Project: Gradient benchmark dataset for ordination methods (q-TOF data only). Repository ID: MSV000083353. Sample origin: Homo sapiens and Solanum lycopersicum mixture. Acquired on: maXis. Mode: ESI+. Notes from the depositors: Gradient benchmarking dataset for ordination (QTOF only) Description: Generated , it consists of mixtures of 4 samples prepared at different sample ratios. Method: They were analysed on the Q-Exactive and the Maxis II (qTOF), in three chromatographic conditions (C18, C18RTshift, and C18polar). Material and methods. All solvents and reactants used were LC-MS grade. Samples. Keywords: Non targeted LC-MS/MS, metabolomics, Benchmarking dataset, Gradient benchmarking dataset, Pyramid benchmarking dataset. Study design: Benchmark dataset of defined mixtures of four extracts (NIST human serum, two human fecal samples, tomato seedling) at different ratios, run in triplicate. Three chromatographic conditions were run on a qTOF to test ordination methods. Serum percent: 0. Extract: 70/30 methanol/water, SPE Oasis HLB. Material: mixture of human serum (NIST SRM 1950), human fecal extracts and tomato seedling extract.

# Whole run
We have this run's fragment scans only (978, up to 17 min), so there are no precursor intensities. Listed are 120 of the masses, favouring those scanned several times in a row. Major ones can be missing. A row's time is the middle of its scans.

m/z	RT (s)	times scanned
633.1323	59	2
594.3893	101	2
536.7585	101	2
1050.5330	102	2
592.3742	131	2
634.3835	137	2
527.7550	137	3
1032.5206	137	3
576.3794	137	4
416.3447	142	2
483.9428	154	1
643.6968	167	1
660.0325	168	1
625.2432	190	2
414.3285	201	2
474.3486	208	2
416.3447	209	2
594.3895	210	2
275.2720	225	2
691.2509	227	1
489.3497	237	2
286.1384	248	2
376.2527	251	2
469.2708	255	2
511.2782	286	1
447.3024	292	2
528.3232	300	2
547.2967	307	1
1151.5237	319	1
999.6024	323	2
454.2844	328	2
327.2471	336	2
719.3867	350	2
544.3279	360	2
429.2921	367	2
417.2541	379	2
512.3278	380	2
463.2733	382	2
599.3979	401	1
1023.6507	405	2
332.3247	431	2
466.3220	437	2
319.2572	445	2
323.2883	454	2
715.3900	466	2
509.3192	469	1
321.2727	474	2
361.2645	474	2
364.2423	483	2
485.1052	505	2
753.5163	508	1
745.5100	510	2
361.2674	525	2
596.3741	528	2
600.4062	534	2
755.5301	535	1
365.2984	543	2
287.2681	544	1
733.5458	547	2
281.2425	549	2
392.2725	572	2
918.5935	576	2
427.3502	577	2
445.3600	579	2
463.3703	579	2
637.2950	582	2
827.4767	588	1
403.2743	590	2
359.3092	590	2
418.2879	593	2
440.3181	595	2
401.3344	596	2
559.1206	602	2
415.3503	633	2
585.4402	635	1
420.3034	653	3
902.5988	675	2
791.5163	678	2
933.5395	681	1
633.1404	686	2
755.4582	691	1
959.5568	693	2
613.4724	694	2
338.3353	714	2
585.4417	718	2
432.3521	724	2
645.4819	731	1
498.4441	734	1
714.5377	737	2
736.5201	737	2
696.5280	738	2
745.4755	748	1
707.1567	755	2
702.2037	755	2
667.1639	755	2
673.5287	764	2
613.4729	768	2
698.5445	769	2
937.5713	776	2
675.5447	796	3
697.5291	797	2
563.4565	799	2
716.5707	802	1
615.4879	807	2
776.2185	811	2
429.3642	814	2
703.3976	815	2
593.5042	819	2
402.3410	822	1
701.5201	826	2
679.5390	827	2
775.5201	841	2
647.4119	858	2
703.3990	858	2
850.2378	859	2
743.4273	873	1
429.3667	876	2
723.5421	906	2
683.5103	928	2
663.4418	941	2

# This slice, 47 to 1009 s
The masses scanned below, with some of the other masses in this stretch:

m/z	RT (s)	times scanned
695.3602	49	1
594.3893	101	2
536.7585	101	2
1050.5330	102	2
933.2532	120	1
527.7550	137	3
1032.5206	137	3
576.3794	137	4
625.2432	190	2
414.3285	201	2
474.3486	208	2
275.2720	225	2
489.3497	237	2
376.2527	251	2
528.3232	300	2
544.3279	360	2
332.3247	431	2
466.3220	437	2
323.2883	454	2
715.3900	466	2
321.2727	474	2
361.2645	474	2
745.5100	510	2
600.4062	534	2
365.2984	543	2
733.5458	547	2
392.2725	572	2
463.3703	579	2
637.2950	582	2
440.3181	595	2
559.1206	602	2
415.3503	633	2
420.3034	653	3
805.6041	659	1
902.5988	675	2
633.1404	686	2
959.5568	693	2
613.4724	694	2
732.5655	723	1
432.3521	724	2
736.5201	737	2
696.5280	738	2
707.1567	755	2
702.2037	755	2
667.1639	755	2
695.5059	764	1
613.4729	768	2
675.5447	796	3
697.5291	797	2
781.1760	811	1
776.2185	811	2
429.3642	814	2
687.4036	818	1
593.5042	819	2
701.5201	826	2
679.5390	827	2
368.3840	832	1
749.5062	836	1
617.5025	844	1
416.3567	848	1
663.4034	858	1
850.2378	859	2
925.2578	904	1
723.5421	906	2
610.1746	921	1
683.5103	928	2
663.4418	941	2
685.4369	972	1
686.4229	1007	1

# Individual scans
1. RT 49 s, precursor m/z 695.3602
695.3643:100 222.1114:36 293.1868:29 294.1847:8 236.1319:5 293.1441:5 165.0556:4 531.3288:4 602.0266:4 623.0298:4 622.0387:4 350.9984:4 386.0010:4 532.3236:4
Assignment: Best ion formula, uncertain: C37H51N4O9+. This scan alone may not settle the call. Confidence 0.58.
Peaks: 165.0556 = C9H9O3+; 222.1114 = C12H16NO3+; 293.1441 = C10H21N4O6+; 294.1847 = C20H24NO+; 695.3643 = C37H51N4O9+ (precursor)
Possible structures for C37H50N4O9 [M+H]+ (probability): NCCCN(CCCCN(CCCNC(=O)CCc1ccc(O)c(O)c1)C(=O)CCc1ccc(O)c(O)c1)C(=O)CCc1ccc(O)c(O)c1 0.15; O=C(CCc1ccc(O)c(O)c1)NCCCNCCCCN(CCCNC(=O)CCc1ccc(O)c(O)c1)C(=O)CCc1ccc(O)c(O)c1 (in silico) 0.06; none of these 0.79

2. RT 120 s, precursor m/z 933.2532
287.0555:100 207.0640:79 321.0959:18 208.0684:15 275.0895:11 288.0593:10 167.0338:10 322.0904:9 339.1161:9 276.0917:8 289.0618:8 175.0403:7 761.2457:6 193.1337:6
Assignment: The ion is C43H49O23+. Confidence 0.95. Likely class: Flavonoids.
Peaks: 167.0338 = C8H7O4+; 175.0403 = C10H7O3+; 207.0640 = C11H11O4+; 275.0895 = C15H15O5+; 287.0555 = C15H11O6+; 321.0959 = C16H17O7+; 339.1161 = C27H15+

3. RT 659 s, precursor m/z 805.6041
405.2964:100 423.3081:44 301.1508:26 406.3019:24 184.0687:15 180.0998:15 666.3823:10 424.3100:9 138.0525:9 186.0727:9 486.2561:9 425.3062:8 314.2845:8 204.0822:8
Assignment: Best ion formula, uncertain: C44H85O12+. This ion alone may not settle the call. Confidence 0.57.
Peaks: 301.1508 = C11H25O9+; 405.2964 = C25H41O4+

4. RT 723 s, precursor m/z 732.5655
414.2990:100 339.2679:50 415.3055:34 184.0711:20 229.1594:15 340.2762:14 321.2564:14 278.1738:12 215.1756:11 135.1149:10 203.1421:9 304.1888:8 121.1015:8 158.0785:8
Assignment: A weak lead: HexCer 34:1;O4, C40H77NO10, [M+H]+. This scan alone may not settle the call. Confidence 0.68.
Peaks: 121.1015 = C9H13+; 135.1149 = C10H15+; 203.1421 = C14H19O+; 229.1594 = C16H21O+; 278.1738 = C16H24NO3+; 304.1888 = C18H26NO3+; 321.2564 = C24H33+; 339.2679 = C24H35O+; 415.3055 = C23H43O6+

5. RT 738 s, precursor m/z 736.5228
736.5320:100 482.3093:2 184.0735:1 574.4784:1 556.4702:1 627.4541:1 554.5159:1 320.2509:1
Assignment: Best ion formula, uncertain: C42H75NO7P+. This scan alone may not settle the call. Confidence 0.66.
Peaks: 554.5159 = C34H68NO4+; 736.5320 = C42H75NO7P+ (precursor)

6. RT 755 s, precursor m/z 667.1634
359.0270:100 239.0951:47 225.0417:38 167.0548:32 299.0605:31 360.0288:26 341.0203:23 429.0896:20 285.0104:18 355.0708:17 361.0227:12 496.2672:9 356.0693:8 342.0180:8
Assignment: Reads as siloxane background ion. Confidence 0.95.

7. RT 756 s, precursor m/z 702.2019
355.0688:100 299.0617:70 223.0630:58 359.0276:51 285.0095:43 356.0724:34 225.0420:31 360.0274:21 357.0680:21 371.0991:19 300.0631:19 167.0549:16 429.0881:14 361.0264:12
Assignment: Reads as siloxane background ion. Confidence 0.95.

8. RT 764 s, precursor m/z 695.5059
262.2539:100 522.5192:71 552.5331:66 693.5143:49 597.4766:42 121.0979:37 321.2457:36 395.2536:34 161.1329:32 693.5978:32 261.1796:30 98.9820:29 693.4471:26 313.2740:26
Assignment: Best ion formula, uncertain: C40H71O9+. This ion alone may not settle the call.

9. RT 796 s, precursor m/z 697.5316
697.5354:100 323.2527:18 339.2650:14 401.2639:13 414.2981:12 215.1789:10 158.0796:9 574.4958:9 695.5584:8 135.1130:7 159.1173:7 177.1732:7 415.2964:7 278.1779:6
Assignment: C42H74NaO6+; most likely C42H74O6 as [M+Na]+. No structure assigned. Confidence 0.80. Likely class: Steroids and steroid derivatives. This ion alone may not settle the call.
Peaks: 159.1173 = C12H15+; 323.2527 = C18H36NaO3+; 697.5354 = C42H74NaO6+ (precursor)

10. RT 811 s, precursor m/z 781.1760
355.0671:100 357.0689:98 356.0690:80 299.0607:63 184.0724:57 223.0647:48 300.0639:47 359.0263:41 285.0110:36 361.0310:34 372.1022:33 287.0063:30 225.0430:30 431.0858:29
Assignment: Reads as siloxane background ion. Confidence 0.95.

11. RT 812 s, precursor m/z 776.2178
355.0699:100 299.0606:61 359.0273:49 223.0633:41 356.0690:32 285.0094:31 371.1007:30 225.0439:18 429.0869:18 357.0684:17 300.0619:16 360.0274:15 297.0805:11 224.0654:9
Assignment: Reads as siloxane background ion. Confidence 0.95.

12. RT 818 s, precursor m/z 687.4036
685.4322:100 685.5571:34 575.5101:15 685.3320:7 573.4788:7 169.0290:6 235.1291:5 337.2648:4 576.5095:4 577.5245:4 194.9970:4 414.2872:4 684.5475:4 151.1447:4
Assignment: Best ion formula, uncertain: C44H56NaO5+. This ion alone may not settle the call.

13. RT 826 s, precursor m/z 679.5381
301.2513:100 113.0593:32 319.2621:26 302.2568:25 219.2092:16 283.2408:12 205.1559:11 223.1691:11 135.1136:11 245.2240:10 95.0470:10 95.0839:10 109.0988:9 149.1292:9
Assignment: A weak lead: PE-Cer 34:0;O3, C36H75N2O7P, [M+H]+. This scan alone may not settle the call. Confidence 0.52.
Peaks: 95.0839 = C7H11+; 113.0593 = C6H9O2+; 135.1136 = C5H15N2O2+; 149.1292 = C6H17N2O2+; 205.1559 = C9H21N2O3+; 223.1691 = C14H23O2+

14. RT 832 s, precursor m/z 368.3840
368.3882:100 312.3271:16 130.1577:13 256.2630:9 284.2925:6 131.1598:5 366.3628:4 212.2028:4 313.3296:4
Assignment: Best ion formula, uncertain: C24H50NO+. Confidence 0.77.
Peaks: 130.1577 = C8H20N+; 212.2028 = C13H26NO+; 256.2630 = C16H34NO+; 284.2925 = C18H38NO+ (loss of C6H12); 312.3271 = C20H42NO+ (loss of C4H8); 368.3882 = C24H50NO+ (precursor)

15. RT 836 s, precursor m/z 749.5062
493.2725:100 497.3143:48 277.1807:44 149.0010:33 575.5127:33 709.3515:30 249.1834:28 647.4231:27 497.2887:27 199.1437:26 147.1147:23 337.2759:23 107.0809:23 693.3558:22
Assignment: Best ion formula, uncertain: C42H70NO10+. The selected precursor is its M+1 isotope peak. Confidence 0.56.

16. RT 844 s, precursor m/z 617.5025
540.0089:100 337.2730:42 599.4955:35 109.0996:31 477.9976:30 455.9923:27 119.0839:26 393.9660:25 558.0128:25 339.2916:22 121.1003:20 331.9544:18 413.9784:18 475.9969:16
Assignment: Best ion formula, uncertain: C39H67O5+. The selected precursor is its M+2 isotope peak.

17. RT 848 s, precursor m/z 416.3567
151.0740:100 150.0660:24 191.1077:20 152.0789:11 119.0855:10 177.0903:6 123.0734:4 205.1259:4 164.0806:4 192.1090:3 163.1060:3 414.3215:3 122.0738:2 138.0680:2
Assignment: Best ion formula, uncertain: C27H46NO2+. This scan alone may not settle the call. Confidence 0.55.
Peaks: 119.0855 = C9H11+; 151.0740 = C9H11O2+; 177.0903 = C11H13O2+; 191.1077 = C12H15O2+

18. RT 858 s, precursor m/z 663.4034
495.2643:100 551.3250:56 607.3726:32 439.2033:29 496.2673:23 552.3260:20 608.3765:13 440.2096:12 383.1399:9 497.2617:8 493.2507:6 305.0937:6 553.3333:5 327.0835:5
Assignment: Best ion formula, uncertain: C30H63O13S+. This spectrum alone may not be enough to confirm it. Much of the strong signal is not assigned to this ion.

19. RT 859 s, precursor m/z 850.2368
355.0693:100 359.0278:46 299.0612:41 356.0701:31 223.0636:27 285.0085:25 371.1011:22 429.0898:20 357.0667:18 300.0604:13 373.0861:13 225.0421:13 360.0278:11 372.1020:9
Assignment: Reads as siloxane background ion. Confidence 0.95.

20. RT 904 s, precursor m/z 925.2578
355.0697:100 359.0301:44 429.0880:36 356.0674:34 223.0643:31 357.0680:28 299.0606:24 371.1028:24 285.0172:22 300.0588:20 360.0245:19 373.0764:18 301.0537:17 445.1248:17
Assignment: Reads as siloxane background ion. Confidence 0.95.

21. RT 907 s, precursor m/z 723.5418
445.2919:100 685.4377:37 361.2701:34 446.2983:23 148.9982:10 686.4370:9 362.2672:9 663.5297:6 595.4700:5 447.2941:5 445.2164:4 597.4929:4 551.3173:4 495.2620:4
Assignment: Best ion formula, uncertain: C40H76NaO9+. This ion alone may not settle the call.

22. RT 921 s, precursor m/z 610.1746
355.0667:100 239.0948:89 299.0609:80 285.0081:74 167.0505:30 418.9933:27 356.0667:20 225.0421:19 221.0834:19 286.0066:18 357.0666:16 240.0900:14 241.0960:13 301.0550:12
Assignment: Reads as siloxane background ion. Confidence 0.95.

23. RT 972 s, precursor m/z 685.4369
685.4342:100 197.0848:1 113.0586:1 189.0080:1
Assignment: The ion is C42H63NaO4P+. This ion alone may not settle the call.

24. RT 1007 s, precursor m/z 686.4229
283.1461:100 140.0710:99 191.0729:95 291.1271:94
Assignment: Best ion formula, uncertain: C44H57NNaO4+. This ion alone may not settle the call. Confidence 0.57.
Peaks: 140.0710 = C7H10NO2+

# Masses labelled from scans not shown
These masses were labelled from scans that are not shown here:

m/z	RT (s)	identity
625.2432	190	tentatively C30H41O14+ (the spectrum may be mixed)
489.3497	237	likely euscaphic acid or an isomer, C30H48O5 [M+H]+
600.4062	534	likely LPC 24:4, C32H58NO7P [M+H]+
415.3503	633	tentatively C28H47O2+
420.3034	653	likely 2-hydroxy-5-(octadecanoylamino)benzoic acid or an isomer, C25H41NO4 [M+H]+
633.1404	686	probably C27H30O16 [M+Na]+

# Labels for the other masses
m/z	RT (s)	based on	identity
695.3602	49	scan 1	tentatively C37H51N4O9+
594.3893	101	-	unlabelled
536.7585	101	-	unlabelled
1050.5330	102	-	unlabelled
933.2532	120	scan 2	C43H49O23+
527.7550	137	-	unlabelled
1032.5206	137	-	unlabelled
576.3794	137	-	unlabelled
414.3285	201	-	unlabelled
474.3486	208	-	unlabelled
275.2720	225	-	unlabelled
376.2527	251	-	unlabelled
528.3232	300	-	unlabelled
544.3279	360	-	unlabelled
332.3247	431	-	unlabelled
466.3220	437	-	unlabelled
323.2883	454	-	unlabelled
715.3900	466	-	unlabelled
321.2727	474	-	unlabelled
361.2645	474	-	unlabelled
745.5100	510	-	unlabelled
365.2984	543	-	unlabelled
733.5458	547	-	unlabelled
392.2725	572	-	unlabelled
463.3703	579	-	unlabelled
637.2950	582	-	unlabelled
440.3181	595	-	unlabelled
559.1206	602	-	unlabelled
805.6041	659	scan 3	tentatively C44H85O12+
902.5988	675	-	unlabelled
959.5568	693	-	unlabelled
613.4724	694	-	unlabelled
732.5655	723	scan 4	tentatively HexCer 34:1;O4, C40H77NO10 [M+H]+
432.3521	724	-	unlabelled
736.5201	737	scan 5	tentatively C42H75NO7P+
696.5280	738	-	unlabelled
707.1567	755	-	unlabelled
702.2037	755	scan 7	probably a siloxane background ion
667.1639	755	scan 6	probably a siloxane background ion
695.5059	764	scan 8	tentatively C40H71O9+
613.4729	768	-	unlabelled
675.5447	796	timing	probably [M+H]+ of the molecule that gives 697.5291 (C42H74O6)
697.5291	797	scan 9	probably C42H74O6 [M+Na]+
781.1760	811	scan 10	probably a siloxane background ion
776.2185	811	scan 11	probably a siloxane background ion
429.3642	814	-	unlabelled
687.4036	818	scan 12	tentatively C44H56NaO5+
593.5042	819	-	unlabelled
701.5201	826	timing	probably [M+Na]+ of the molecule that gives 679.5390 (tentatively PE-Cer 34:0;O3)
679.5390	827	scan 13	tentatively PE-Cer 34:0;O3, C36H75N2O7P [M+H]+
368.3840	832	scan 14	tentatively C24H50NO+
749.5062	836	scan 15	perhaps an isotope peak of C42H70NO10+
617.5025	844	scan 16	perhaps an isotope peak of C39H67O5+
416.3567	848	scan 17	tentatively C27H46NO2+
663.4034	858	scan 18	tentatively C30H63O13S+ (the spectrum may be mixed)
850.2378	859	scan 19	probably a siloxane background ion
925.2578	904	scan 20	probably a siloxane background ion
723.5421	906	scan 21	tentatively C40H76NaO9+
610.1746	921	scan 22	probably a siloxane background ion
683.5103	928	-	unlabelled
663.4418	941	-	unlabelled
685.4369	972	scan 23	probably C42H63NaO4P+
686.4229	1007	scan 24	tentatively C44H57NNaO4+

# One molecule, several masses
- At 797 s, 2 masses probably come from one molecule, C42H74O6: 697.5291 [M+Na]+ and 675.5447 [M+H]+.
- At 827 s, 2 masses probably come from one molecule, tentatively PE-Cer 34:0;O3 (C36H75N2O7P): 679.5390 [M+H]+ and 701.5201 [M+Na]+.